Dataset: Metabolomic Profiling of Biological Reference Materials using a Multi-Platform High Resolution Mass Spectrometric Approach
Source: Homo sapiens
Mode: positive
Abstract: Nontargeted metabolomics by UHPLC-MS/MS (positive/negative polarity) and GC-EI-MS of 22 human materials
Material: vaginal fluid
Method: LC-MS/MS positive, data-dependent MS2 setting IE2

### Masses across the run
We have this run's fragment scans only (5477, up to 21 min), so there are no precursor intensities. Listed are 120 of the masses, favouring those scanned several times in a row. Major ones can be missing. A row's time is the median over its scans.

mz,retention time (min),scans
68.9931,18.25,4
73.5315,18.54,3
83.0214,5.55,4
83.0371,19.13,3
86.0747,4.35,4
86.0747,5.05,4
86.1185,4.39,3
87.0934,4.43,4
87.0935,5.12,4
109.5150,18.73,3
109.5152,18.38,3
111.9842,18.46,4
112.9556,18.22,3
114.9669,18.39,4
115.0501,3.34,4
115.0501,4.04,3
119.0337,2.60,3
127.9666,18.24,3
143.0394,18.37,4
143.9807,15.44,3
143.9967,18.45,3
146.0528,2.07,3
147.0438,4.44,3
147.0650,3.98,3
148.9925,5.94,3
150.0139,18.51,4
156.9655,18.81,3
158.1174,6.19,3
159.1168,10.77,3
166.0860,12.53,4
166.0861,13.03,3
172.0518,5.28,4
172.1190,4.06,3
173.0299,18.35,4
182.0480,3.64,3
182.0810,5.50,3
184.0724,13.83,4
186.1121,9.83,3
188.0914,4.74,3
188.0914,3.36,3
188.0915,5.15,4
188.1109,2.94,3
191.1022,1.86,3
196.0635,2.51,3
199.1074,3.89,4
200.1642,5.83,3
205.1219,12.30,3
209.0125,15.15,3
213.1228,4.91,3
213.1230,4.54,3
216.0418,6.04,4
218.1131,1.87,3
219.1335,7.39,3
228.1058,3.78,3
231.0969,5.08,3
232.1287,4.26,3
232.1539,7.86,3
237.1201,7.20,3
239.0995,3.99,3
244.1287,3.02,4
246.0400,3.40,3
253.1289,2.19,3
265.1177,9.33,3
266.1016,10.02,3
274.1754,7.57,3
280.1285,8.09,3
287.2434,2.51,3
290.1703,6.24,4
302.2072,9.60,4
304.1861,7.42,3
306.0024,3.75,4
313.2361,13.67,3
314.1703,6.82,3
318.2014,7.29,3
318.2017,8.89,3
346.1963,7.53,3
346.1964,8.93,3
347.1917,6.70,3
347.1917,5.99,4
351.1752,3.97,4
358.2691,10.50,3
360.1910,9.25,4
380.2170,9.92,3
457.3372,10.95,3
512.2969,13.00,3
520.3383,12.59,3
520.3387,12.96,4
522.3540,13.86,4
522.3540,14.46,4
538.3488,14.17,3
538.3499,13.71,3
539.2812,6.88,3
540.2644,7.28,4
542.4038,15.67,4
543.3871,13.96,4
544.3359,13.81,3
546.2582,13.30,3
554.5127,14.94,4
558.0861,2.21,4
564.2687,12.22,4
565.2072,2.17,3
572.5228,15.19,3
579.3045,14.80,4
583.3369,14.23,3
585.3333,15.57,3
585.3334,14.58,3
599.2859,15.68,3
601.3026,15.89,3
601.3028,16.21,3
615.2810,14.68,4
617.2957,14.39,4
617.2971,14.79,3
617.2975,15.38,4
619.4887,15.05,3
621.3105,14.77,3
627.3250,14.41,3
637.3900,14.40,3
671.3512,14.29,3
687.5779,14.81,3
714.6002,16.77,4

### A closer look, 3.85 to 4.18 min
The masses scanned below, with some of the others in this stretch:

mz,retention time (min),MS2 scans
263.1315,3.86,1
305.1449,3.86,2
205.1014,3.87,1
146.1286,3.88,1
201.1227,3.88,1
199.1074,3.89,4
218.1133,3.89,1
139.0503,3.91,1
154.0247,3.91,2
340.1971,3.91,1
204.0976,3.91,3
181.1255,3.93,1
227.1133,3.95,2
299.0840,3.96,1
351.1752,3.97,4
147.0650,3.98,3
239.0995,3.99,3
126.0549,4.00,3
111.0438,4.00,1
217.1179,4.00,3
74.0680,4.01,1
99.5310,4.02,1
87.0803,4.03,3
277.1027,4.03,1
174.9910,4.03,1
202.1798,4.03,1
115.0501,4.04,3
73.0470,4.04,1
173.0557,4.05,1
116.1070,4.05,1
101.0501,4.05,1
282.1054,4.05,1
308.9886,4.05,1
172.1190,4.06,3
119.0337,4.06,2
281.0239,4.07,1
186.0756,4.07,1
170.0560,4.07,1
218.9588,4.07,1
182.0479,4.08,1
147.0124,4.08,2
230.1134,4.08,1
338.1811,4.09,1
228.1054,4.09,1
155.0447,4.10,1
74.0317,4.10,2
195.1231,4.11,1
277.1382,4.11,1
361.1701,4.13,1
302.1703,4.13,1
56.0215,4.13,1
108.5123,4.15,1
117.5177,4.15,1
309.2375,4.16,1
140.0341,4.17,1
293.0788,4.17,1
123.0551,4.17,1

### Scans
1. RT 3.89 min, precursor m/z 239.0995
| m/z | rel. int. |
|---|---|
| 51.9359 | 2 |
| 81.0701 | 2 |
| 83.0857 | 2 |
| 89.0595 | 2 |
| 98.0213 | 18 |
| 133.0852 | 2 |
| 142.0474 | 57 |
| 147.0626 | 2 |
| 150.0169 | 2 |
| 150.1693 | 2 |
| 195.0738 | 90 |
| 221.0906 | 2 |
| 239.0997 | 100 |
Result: Likely formula C9H16N2O4 ([M+Na]+, ion C9H16N2NaO4+). Class: Carboxylic acids and derivatives.
Ranked candidates for C9H16N2O4 [M+Na]+:
  H-thr-pro-oh, CC(O)C(N)C(=O)N1CCCC1C(=O)O (0.45)
  prolylthreonine, CC(O)C(NC(=O)C1CCCN1)C(=O)O (0.07)
  none of these (0.48)
Peak assignments:
  239.0997 C9H16N2NaO4+ (precursor)
  195.0738 C7H12N2NaO3+ (loss of C2H4O)
  142.0474 C4H9NNaO3+ (loss of C5H7NO)
  98.0213 C2H5NNaO2+ (loss of C7H11NO2)

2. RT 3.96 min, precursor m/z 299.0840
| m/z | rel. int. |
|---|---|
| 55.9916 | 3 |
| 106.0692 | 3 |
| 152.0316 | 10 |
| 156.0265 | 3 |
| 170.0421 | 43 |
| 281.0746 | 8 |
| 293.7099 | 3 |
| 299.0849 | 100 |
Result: [M+Na]+ of C10H16N2O7; best candidate, uncertain: .gamma.-Glutamyl-L-glutamic Acid, NC(CCC(=O)NC(CCC(=O)O)C(=O)O)C(=O)O. Class: Carboxylic acids and derivatives.
Ranked candidates for C10H16N2O7 [M+Na]+:
  .gamma.-Glutamyl-L-glutamic Acid, NC(CCC(=O)NC(CCC(=O)O)C(=O)O)C(=O)O (0.65)
  Glu-glu, NC(CCC(=O)O)C(=O)NC(CCC(=O)O)C(=O)O (0.23)
  none of these (0.12)
Peak assignments:
  299.0849 C10H16N2NaO7+ (precursor)
  281.0746 C10H14N2NaO6+ (loss of H2O)
  170.0421 C5H9NNaO4+ (loss of C5H7NO3)
  156.0265 C4H7NNaO4+ (loss of C6H9NO3)
  152.0316 C5H7NNaO3+ (loss of C5H9NO4)

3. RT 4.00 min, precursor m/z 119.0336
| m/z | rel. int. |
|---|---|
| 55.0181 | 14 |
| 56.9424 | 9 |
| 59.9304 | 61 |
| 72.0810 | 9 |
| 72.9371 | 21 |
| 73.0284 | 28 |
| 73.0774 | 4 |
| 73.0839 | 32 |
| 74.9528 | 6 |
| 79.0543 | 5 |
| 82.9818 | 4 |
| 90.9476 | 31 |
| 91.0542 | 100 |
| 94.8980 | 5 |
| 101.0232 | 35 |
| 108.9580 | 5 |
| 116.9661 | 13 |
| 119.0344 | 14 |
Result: Likely formula C4H6O4 ([M+H]+, ion C4H7O4+). Much of the strong signal is not assigned to this ion.

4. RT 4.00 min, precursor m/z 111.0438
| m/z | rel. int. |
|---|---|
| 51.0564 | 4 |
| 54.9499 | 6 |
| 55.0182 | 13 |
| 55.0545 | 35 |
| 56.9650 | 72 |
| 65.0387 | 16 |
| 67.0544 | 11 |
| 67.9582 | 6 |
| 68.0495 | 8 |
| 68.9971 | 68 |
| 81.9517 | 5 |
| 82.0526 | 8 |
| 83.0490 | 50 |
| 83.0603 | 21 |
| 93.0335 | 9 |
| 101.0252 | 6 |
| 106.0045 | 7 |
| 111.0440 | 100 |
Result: The ion is C6H7O2+.
Ranked candidates for C6H6O2 [M+H]+:
  Resorcinol, Oc1cccc(O)c1 (0.32)
  Hydroquinone, Oc1ccc(O)cc1 (0.05)
  none of these (0.63)
Peak assignments:
  111.0440 C6H7O2+ (precursor)
  93.0335 C6H5O+ (loss of H2O)
  83.0490 C5H7O+ (loss of CO)
  68.9971 C3HO2+ (loss of C3H6)
  67.0544 C5H7+ (loss of CO2)
  65.0387 C5H5+ (loss of CH2O2)
  55.0545 C4H7+ (loss of C2O2)
  55.0182 C3H3O+ (loss of C3H4O)

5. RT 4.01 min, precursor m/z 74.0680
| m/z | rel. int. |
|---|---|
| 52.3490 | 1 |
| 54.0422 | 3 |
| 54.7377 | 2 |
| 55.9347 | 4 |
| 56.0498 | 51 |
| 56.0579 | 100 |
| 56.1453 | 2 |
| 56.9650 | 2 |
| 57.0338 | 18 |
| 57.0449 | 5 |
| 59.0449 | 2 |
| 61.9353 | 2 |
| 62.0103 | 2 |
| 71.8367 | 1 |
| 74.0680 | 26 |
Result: The ion is C4H9O+. The selected precursor is its M+1 isotope peak.

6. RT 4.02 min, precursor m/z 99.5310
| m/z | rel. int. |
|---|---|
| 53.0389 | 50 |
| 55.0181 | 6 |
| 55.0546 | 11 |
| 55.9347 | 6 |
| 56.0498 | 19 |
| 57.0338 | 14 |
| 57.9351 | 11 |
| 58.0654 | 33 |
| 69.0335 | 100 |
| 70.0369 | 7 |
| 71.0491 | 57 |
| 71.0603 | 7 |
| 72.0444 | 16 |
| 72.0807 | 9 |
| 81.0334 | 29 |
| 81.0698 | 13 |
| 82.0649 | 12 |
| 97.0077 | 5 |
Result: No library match. No formula scored well.

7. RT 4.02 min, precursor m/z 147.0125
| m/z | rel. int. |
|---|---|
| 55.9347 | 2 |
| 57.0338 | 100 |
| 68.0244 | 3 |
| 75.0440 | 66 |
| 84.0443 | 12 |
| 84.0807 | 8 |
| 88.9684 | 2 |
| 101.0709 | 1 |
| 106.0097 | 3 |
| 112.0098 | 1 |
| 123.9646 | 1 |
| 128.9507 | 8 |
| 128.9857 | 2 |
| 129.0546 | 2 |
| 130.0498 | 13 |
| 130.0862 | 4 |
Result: Reads as inorganic or metal-containing ion. This scan alone may not settle the call.

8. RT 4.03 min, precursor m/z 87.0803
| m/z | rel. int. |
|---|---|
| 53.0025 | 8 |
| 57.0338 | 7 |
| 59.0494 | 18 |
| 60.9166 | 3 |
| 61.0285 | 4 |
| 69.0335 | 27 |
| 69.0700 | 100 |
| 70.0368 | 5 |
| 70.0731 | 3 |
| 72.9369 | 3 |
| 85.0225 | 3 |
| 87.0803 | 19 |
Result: Likely formula C5H10O ([M+H]+, ion C5H11O+).
Ranked candidates for C5H10O [M+H]+:
  2-methyl-3-buten-2-ol, C=CC(C)(C)O (0.27)
  Cyclopentanol, OC1CCCC1 (0.08)
  2-Pentanone, CCCC(C)=O (0.03)
  Isovaleraldehyde, CC(C)CC=O (0.03)
  2-methylbutanal, CCC(C)C=O (0.03)
  none of these (0.56)
Peak assignments:
  87.0803 C5H11O+ (precursor)
  69.0700 C5H9+ (loss of H2O)
  59.0494 C3H7O+ (loss of C2H4)
  57.0338 C3H5O+ (loss of C2H6)

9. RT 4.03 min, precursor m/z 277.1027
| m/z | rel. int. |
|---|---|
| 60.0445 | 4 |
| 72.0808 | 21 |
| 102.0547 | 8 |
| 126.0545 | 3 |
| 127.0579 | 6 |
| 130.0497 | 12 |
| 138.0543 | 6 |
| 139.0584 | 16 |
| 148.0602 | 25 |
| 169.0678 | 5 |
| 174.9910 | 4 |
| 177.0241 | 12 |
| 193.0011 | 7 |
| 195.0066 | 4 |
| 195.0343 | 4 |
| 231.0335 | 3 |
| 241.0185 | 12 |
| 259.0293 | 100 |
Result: Appears at about the same time as scan 2, and the two masses fit one molecule, C10H16N2O7, as [M+Na]+ there and [M+H]+ here. The ion is then C10H17N2O7+.

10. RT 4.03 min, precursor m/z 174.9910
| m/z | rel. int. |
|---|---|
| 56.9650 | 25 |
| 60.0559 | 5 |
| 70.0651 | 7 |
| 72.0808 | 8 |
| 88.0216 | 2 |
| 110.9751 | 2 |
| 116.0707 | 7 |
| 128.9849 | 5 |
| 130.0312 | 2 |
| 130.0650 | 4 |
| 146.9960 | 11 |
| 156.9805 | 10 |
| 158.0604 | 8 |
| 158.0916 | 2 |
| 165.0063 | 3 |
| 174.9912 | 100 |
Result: Reads as inorganic or metal-containing ion.

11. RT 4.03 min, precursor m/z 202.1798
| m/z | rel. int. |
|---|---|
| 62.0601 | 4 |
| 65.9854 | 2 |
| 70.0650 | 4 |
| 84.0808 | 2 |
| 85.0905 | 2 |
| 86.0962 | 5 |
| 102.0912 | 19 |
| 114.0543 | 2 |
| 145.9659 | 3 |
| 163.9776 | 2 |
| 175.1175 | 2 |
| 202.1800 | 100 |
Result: Likely formula C11H23NO2 ([M+H]+, ion C11H24NO2+).
Ranked candidates for C11H23NO2 [M+H]+:
  4-Hydroxy-1-(2-hydroxyethyl)-2,2,6,6-tetramethylpiperidine, CC1(C)CC(O)CC(C)(C)N1CCO (0.31)
  1-(methoxymethyl)-2,2,6,6-tetramethylpiperidin-4-ol, COCN1C(C)(C)CC(O)CC1(C)C (0.05)
  none of these (0.64)
Peak assignments:
  202.1800 C11H24NO2+ (precursor)
  102.0912 C5H12NO+ (loss of C6H12O)
  86.0962 C5H12N+ (loss of C6H12O2)
  84.0808 C5H10N+ (loss of C6H14O2)
  70.0650 C4H8N+ (loss of C7H16O2)
  62.0601 C2H8NO+ (loss of C9H16O)

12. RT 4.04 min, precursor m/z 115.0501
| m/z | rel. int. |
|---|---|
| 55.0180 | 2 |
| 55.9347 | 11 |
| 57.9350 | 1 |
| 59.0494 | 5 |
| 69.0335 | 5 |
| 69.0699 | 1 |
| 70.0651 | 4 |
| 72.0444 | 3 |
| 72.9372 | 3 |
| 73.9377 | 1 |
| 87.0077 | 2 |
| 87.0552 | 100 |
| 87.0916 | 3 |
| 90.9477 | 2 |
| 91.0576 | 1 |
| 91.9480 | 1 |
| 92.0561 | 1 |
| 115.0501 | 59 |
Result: Likely formula C4H6N2O2 ([M+H]+, ion C4H7N2O2+).
Ranked candidates for C4H6N2O2 [M+H]+:
  2,5-Diketopiperazine, OC1=NCC(O)=NC1 (0.07)
  Dioxy-creatinine, CN1CC(O)=NC1=O (0.07)
  none of these (0.86)
Peak assignments:
  115.0501 C4H7N2O2+ (precursor)
  87.0552 C3H7N2O+ (loss of CO)
  59.0494 C3H7O+ (loss of CN2O)

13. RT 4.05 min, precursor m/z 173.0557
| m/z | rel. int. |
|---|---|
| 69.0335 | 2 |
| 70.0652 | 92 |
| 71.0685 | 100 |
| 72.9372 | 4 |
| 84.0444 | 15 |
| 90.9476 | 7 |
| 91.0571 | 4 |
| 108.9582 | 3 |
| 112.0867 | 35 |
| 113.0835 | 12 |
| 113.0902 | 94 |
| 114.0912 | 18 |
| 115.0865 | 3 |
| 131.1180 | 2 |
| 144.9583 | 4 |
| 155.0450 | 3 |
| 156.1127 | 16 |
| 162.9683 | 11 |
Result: Best ion formula, uncertain: C6H9N2O4+. This scan alone may not settle the call. Much of the strong signal is not assigned to this ion.

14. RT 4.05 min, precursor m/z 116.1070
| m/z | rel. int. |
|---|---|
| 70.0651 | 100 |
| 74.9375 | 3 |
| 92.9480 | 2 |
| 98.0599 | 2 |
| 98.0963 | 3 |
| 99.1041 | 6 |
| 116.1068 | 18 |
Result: The ion is C6H14NO+.
Peak assignments:
  116.1068 C6H14NO+ (precursor)
  70.0651 C4H8N+ (loss of C2H6O)

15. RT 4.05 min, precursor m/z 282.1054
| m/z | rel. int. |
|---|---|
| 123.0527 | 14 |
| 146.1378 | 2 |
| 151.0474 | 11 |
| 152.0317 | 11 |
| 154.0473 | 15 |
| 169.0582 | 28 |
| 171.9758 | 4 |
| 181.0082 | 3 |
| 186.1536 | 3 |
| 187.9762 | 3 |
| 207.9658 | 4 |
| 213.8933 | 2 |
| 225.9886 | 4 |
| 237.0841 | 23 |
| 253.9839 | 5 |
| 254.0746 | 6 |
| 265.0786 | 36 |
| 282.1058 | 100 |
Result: Best ion formula, uncertain: C10H17N3NaO5+. Class: Carboxylic acids and derivatives.
Ranked candidates for C10H17N3O5 [M+Na]+:
  Glutaminylhydroxyproline, NC(=O)CCC(N)C(=O)N1CC(O)CC1C(=O)O (0.13)
  Hydroxyprolyl-Glutamine, NC(=O)CCC(NC(=O)C1CC(O)CN1)C(=O)O (0.05)
  none of these (0.82)
Peak assignments:
  282.1058 C10H17N3NaO5+ (precursor)
  265.0786 C10H14N2NaO5+ (loss of NH3)
  254.0746 C8H13N3NaO5+ (loss of C2H4)
  237.0841 C9H14N2NaO4+ (loss of CH3NO)
  169.0582 C5H10N2NaO3+ (loss of C5H7NO2)
  154.0473 C5H9NNaO3+ (loss of C5H8N2O2)
  152.0317 C5H7NNaO3+ (loss of C5H10N2O2)
  151.0474 C5H8N2NaO2+ (loss of C5H9NO3)
  123.0527 C4H8N2NaO+ (loss of C6H9NO4)

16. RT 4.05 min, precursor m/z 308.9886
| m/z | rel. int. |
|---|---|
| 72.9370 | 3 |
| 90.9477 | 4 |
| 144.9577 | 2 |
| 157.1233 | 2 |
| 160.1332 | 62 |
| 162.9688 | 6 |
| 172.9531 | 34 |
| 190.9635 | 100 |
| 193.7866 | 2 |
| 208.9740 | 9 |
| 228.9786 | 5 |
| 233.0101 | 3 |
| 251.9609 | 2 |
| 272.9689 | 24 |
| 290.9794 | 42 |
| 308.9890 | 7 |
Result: Reads as inorganic or metal-containing ion.

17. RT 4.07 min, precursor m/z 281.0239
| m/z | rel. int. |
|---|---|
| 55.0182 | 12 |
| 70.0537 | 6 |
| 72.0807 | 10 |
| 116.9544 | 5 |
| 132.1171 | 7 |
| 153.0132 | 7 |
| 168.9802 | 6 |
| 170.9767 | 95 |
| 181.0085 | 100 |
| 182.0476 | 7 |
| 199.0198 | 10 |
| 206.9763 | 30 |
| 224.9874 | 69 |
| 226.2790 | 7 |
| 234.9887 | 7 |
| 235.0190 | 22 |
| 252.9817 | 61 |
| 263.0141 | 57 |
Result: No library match. Candidate ion formulas, none certain: C7H9N2O10+ 0.85. Top candidate: [M+H]+ of C7H8N2O10. If C7H9N2O10+: peaks explained: 263.0141 C7H7N2O9+, 235.0190 C6H7N2O8+, 206.9763 C5H3O9+, 199.0198 C3H7N2O8+, 181.0085 C3H5N2O7+, 153.0132 C2H5N2O6+, 55.0182 C3H3O+. Precursor loses H2O to 263.0141, CH2O2 to 235.0190.

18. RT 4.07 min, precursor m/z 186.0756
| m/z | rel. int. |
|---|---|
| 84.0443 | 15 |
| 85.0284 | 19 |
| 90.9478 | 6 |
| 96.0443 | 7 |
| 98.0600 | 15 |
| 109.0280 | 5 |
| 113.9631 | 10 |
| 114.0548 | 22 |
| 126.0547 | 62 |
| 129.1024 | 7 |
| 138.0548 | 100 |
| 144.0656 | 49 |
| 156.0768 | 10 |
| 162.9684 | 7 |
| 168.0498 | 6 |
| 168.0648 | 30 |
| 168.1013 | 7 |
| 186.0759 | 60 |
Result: The ion is C8H12NO4+. Class: Organooxygen compounds.
Peak assignments:
  186.0759 C8H12NO4+ (precursor)
  168.0648 C8H10NO3+ (loss of H2O)
  144.0656 C6H10NO3+ (loss of C2H2O)
  138.0548 C7H8NO2+ (loss of CH4O2)
  126.0547 C6H8NO2+ (loss of C2H4O2)
  114.0548 C5H8NO2+ (loss of C3H4O2)
  109.0280 C6H5O2+ (loss of C2H7NO2)
  98.0600 C5H8NO+ (loss of C3H4O3)
  96.0443 C5H6NO+ (loss of C3H6O3)
  85.0284 C4H5O2+ (loss of C4H7NO2)
  84.0443 C4H6NO+ (loss of C4H6O3)

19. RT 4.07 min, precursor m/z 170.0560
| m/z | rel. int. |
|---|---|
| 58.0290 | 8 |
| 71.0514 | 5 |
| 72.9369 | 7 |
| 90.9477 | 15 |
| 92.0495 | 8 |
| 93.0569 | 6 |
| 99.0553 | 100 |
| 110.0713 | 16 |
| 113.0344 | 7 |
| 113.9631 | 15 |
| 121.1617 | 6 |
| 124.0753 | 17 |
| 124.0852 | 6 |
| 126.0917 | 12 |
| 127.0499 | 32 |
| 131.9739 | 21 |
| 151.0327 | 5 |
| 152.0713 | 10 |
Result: Likely formula C6H7N3O3 ([M+H]+, ion C6H8N3O3+). This scan alone may not settle the call.
Peak assignments:
  127.0499 C5H7N2O2+ (loss of HNCO)
  113.0344 C4H5N2O2+ (loss of C2H3NO)
  99.0553 C4H7N2O+ (loss of C2HNO2)
  58.0290 C2H4NO+ (loss of C4H4N2O2)

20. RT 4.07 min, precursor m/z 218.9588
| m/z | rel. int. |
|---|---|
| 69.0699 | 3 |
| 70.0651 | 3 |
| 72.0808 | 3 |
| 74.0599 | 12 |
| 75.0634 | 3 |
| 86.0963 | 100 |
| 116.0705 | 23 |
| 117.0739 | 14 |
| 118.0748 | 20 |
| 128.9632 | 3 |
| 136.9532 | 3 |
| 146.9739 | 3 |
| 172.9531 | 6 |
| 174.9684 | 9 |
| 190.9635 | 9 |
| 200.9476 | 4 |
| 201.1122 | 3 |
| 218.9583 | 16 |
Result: Reads as inorganic or metal-containing ion.

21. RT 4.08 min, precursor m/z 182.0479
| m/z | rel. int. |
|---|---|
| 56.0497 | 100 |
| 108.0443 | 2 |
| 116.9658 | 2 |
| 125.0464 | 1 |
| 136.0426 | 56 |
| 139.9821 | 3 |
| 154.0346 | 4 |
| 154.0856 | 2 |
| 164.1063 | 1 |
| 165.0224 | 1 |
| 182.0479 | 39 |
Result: [M+H]+ of C5H11NO4S; probably methionine sulfone, CS(=O)(=O)CCC(N)C(=O)O or a near isomer.
Ranked candidates for C5H11NO4S [M+H]+:
  methionine sulfone, CS(=O)(=O)CCC(N)C(=O)O (0.43)
  none of these (0.57)
Peak assignments:
  182.0479 C5H12NO4S+ (precursor)
  136.0426 C4H10NO2S+ (loss of CH2O2)
  56.0497 C3H6N+ (loss of C2H6O4S)

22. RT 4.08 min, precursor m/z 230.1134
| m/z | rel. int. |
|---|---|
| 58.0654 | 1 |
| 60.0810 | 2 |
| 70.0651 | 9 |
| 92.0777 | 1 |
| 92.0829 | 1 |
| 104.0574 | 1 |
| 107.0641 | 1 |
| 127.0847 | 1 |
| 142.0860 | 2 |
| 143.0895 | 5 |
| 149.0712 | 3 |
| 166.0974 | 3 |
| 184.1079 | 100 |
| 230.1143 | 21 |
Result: Likely formula C9H15N3O4 ([M+H]+, ion C9H16N3O4+). Class: Carboxylic acids and derivatives.
Peak assignments:
  230.1143 C9H16N3O4+ (precursor)
  184.1079 C8H14N3O2+ (loss of CH2O2)
  70.0651 C4H8N+ (loss of C5H8N2O4)

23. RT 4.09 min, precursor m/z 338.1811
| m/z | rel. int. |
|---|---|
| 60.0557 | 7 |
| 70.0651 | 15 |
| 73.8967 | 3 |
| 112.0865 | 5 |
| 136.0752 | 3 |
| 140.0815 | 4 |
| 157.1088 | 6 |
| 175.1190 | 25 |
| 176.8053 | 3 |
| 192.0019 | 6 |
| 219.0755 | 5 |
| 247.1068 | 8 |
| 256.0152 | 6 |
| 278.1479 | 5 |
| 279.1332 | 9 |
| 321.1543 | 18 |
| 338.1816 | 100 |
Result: Tentatively Arginyltyrosine, N=C(N)NCCCC(N)C(=O)NC(Cc1ccc(O)cc1)C(=O)O or a related isomer (C15H23N5O4, [M+H]+). Class: Carboxylic acids and derivatives.
Peak assignments:
  338.1816 C15H24N5O4+ (precursor)
  321.1543 C15H21N4O4+ (loss of NH3)
  279.1332 C14H19N2O4+ (loss of CH5N3)
  247.1068 C13H15N2O3+ (loss of C2H9N3O)
  219.0755 C11H11N2O3+ (loss of C4H13N3O)
  175.1190 C6H15N4O2+ (loss of C9H9NO2)
  157.1088 C6H13N4O+ (loss of C9H11NO3)
  140.0815 C6H10N3O+ (loss of C9H14N2O3)
  136.0752 C8H10NO+
  112.0865 C5H10N3+
  70.0651 C4H8N+

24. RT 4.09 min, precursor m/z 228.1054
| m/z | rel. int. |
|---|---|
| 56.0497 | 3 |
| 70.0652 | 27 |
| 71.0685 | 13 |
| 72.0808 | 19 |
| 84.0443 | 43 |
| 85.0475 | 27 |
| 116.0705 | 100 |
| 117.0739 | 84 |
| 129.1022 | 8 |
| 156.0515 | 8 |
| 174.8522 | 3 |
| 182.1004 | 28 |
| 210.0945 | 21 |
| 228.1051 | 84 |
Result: Tentatively PyroGlu-Pro, O=C1CCC(C(=O)N2CCCC2C(=O)O)N1 or a related isomer (C10H14N2O4, [M+H]+). The selected precursor is its M+1 isotope peak.

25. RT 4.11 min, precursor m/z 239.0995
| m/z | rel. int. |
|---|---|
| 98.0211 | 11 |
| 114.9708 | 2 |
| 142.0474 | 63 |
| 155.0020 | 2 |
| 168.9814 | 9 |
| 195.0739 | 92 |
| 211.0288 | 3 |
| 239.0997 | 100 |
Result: Likely formula C9H16N2O4 ([M+Na]+, ion C9H16N2NaO4+). Class: Carboxylic acids and derivatives.
Ranked candidates for C9H16N2O4 [M+Na]+:
  H-thr-pro-oh, CC(O)C(N)C(=O)N1CCCC1C(=O)O (0.45)
  prolylthreonine, CC(O)C(NC(=O)C1CCCN1)C(=O)O (0.07)
  none of these (0.48)
Peak assignments:
  239.0997 C9H16N2NaO4+ (precursor)
  195.0739 C7H12N2NaO3+ (loss of C2H4O)
  142.0474 C4H9NNaO3+ (loss of C5H7NO)
  98.0211 C2H5NNaO2+ (loss of C7H11NO2)

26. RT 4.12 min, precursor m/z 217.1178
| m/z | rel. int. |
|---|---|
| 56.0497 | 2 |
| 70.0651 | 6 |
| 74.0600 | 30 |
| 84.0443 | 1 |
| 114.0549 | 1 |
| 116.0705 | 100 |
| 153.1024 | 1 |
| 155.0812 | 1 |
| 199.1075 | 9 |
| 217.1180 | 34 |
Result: Putatively H-thr-pro-oh (C9H16N2O4, [M+H]+): CC(O)C(N)C(=O)N1CCCC1C(=O)O. Belongs to Organic acids and derivatives > Carboxylic acids and derivatives.
Peak assignments:
  217.1180 C9H17N2O4+ (precursor)
  199.1075 C9H15N2O3+ (loss of H2O)
  155.0812 C7H11N2O2+ (loss of C2H6O2)
  153.1024 C8H13N2O+ (loss of CH2O2 + H2O)
  116.0705 C5H10NO2+ from *N1CCCC1C(=O)O
  114.0549 C5H8NO2+ from *N1CCCC1C(=O)O
  84.0443 C4H6NO+ (loss of C5H11NO3)
  74.0600 C3H8NO+ (loss of C6H9NO3)
  70.0651 C4H8N+ pyrrolinium (proline/pyrrolidine immonium)
  56.0497 C3H6N+ (loss of C6H11NO4)

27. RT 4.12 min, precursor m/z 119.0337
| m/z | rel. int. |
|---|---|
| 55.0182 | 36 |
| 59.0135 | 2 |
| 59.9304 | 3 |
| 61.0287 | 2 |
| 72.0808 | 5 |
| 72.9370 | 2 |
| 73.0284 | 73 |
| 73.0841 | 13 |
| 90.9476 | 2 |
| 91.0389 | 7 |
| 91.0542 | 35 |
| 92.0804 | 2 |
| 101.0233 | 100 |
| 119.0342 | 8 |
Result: Likely formula C4H6O4 ([M+H]+, ion C4H7O4+).
Ranked candidates for C4H6O4 [M+H]+:
  Succinic acid, O=C(O)CCC(=O)O (0.34)
  none of these (0.66)
Peak assignments:
  119.0342 C4H7O4+ (precursor)
  101.0233 C4H5O3+ (loss of H2O)
  91.0389 C3H7O3+ (loss of CO)
  73.0284 C3H5O2+ (loss of CH2O2)
  55.0182 C3H3O+ (loss of CH2O2 + H2O)

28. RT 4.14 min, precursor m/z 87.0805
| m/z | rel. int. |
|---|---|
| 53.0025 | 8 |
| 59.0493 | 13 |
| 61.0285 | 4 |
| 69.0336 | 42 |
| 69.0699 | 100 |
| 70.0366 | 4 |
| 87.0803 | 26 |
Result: Likely formula C5H10O ([M+H]+, ion C5H11O+). Class: Organooxygen compounds.
Ranked candidates for C5H10O [M+H]+:
  2-methyl-3-buten-2-ol, C=CC(C)(C)O (0.27)
  Cyclopentanol, OC1CCCC1 (0.08)
  2-Pentanone, CCCC(C)=O (0.03)
  Isovaleraldehyde, CC(C)CC=O (0.03)
  2-methylbutanal, CCC(C)C=O (0.03)
  none of these (0.56)
Peak assignments:
  87.0803 C5H11O+ (precursor)
  69.0699 C5H9+ (loss of H2O)
  59.0493 C3H7O+ (loss of C2H4)

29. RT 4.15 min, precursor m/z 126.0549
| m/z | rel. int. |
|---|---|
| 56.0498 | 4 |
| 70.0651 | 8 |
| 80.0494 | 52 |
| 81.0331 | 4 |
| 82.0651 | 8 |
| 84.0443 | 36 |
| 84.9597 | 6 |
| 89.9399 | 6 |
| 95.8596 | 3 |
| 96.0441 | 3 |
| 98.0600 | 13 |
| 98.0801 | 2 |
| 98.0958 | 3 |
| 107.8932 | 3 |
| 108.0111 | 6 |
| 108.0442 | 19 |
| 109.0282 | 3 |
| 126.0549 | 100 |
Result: Likely formula C6H7NO2 ([M+H]+, ion C6H8NO2+).
Ranked candidates for C6H7NO2 [M+H]+:
  4-Aminocatechol, Nc1ccc(O)c(O)c1 (0.06)
  3-aminobenzene-1,2-diol, Nc1cccc(O)c1O (0.03)
  4-aminobenzene-1,3-diol, Nc1ccc(O)cc1O (0.03)
  none of these (0.88)
Peak assignments:
  126.0549 C6H8NO2+ (precursor)
  109.0282 C6H5O2+ (loss of NH3)
  108.0442 C6H6NO+ (loss of H2O)
  98.0600 C5H8NO+ (loss of CO)
  96.0441 C5H6NO+ (loss of CH2O)
  84.0443 C4H6NO+ (loss of C2H2O)
  82.0651 C5H8N+ (loss of CO2)
  81.0331 C5H5O+ (loss of CH3NO)
  80.0494 C5H6N+ (loss of CH2O2)
  70.0651 C4H8N+ (loss of C2O2)
  56.0498 C3H6N+ (loss of C3H2O2)

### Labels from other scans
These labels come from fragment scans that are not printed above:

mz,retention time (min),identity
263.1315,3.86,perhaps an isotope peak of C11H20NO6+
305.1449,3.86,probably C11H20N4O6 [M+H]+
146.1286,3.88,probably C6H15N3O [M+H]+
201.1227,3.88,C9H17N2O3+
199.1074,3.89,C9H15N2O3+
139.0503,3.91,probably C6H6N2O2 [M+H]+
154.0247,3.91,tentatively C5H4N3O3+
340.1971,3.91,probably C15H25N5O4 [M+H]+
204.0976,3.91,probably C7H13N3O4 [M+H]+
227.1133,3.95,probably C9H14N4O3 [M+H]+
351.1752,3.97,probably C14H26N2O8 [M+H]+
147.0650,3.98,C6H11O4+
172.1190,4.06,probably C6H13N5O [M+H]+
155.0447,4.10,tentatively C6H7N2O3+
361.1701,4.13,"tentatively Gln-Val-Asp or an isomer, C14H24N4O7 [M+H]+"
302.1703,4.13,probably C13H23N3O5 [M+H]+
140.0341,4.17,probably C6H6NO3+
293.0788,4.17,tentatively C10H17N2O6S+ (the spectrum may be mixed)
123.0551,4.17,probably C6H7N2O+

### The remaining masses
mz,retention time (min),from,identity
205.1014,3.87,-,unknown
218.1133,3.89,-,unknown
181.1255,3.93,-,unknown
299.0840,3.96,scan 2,"tentatively .gamma.-Glutamyl-L-glutamic Acid, C10H16N2O7 [M+Na]+"
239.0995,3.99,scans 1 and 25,probably C9H16N2O4 [M+Na]+
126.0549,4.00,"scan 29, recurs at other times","probably C6H7NO2 [M+H]+ (perhaps background, or a peak's tail)"
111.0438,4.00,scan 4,C6H7O2+
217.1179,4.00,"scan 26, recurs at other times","putatively H-thr-pro-oh, C9H16N2O4 [M+H]+ (perhaps background, or a peak's tail)"
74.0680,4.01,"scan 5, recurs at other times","perhaps an isotope peak of C4H9O+ (perhaps background, or a peak's tail)"
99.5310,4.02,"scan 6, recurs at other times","unknown (perhaps background, or a peak's tail)"
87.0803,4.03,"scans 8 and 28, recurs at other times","probably C5H10O [M+H]+ (perhaps background, or a peak's tail)"
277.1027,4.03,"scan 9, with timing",probably [M+H]+ of the molecule that gives 299.0840 (tentatively .gamma.-Glutamyl-L-glutamic Acid)
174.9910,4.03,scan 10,probably an inorganic or metal-containing ion
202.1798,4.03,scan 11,probably C11H23NO2 [M+H]+
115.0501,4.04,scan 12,probably C4H6N2O2 [M+H]+
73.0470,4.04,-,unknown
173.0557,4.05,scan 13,tentatively C6H9N2O4+ (the spectrum may be mixed)
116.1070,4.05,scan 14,C6H14NO+
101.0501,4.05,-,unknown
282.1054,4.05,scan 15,tentatively C10H17N3NaO5+
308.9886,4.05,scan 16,probably an inorganic or metal-containing ion
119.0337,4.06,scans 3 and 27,probably C4H6O4 [M+H]+ (the spectrum may be mixed)
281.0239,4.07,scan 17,unknown
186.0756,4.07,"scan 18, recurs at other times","C8H12NO4+ (perhaps background, or a peak's tail)"
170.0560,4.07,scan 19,probably C6H7N3O3 [M+H]+
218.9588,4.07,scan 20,probably an inorganic or metal-containing ion
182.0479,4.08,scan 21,"likely methionine sulfone or an isomer, C5H11NO4S [M+H]+"
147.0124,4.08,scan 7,probably an inorganic or metal-containing ion
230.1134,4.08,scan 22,probably C9H15N3O4 [M+H]+
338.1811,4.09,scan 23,"tentatively Arginyltyrosine or an isomer, C15H23N5O4 [M+H]+"
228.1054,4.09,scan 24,perhaps an isotope peak of C10H15N2O4+
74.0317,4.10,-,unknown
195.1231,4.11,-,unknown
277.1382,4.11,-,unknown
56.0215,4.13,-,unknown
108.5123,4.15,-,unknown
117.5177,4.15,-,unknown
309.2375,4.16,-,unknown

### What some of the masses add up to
- At 3.96 min, 2 masses probably come from one molecule, tentatively .gamma.-Glutamyl-L-glutamic Acid (C10H16N2O7): 299.0840 [M+Na]+ and 277.1027 [M+H]+.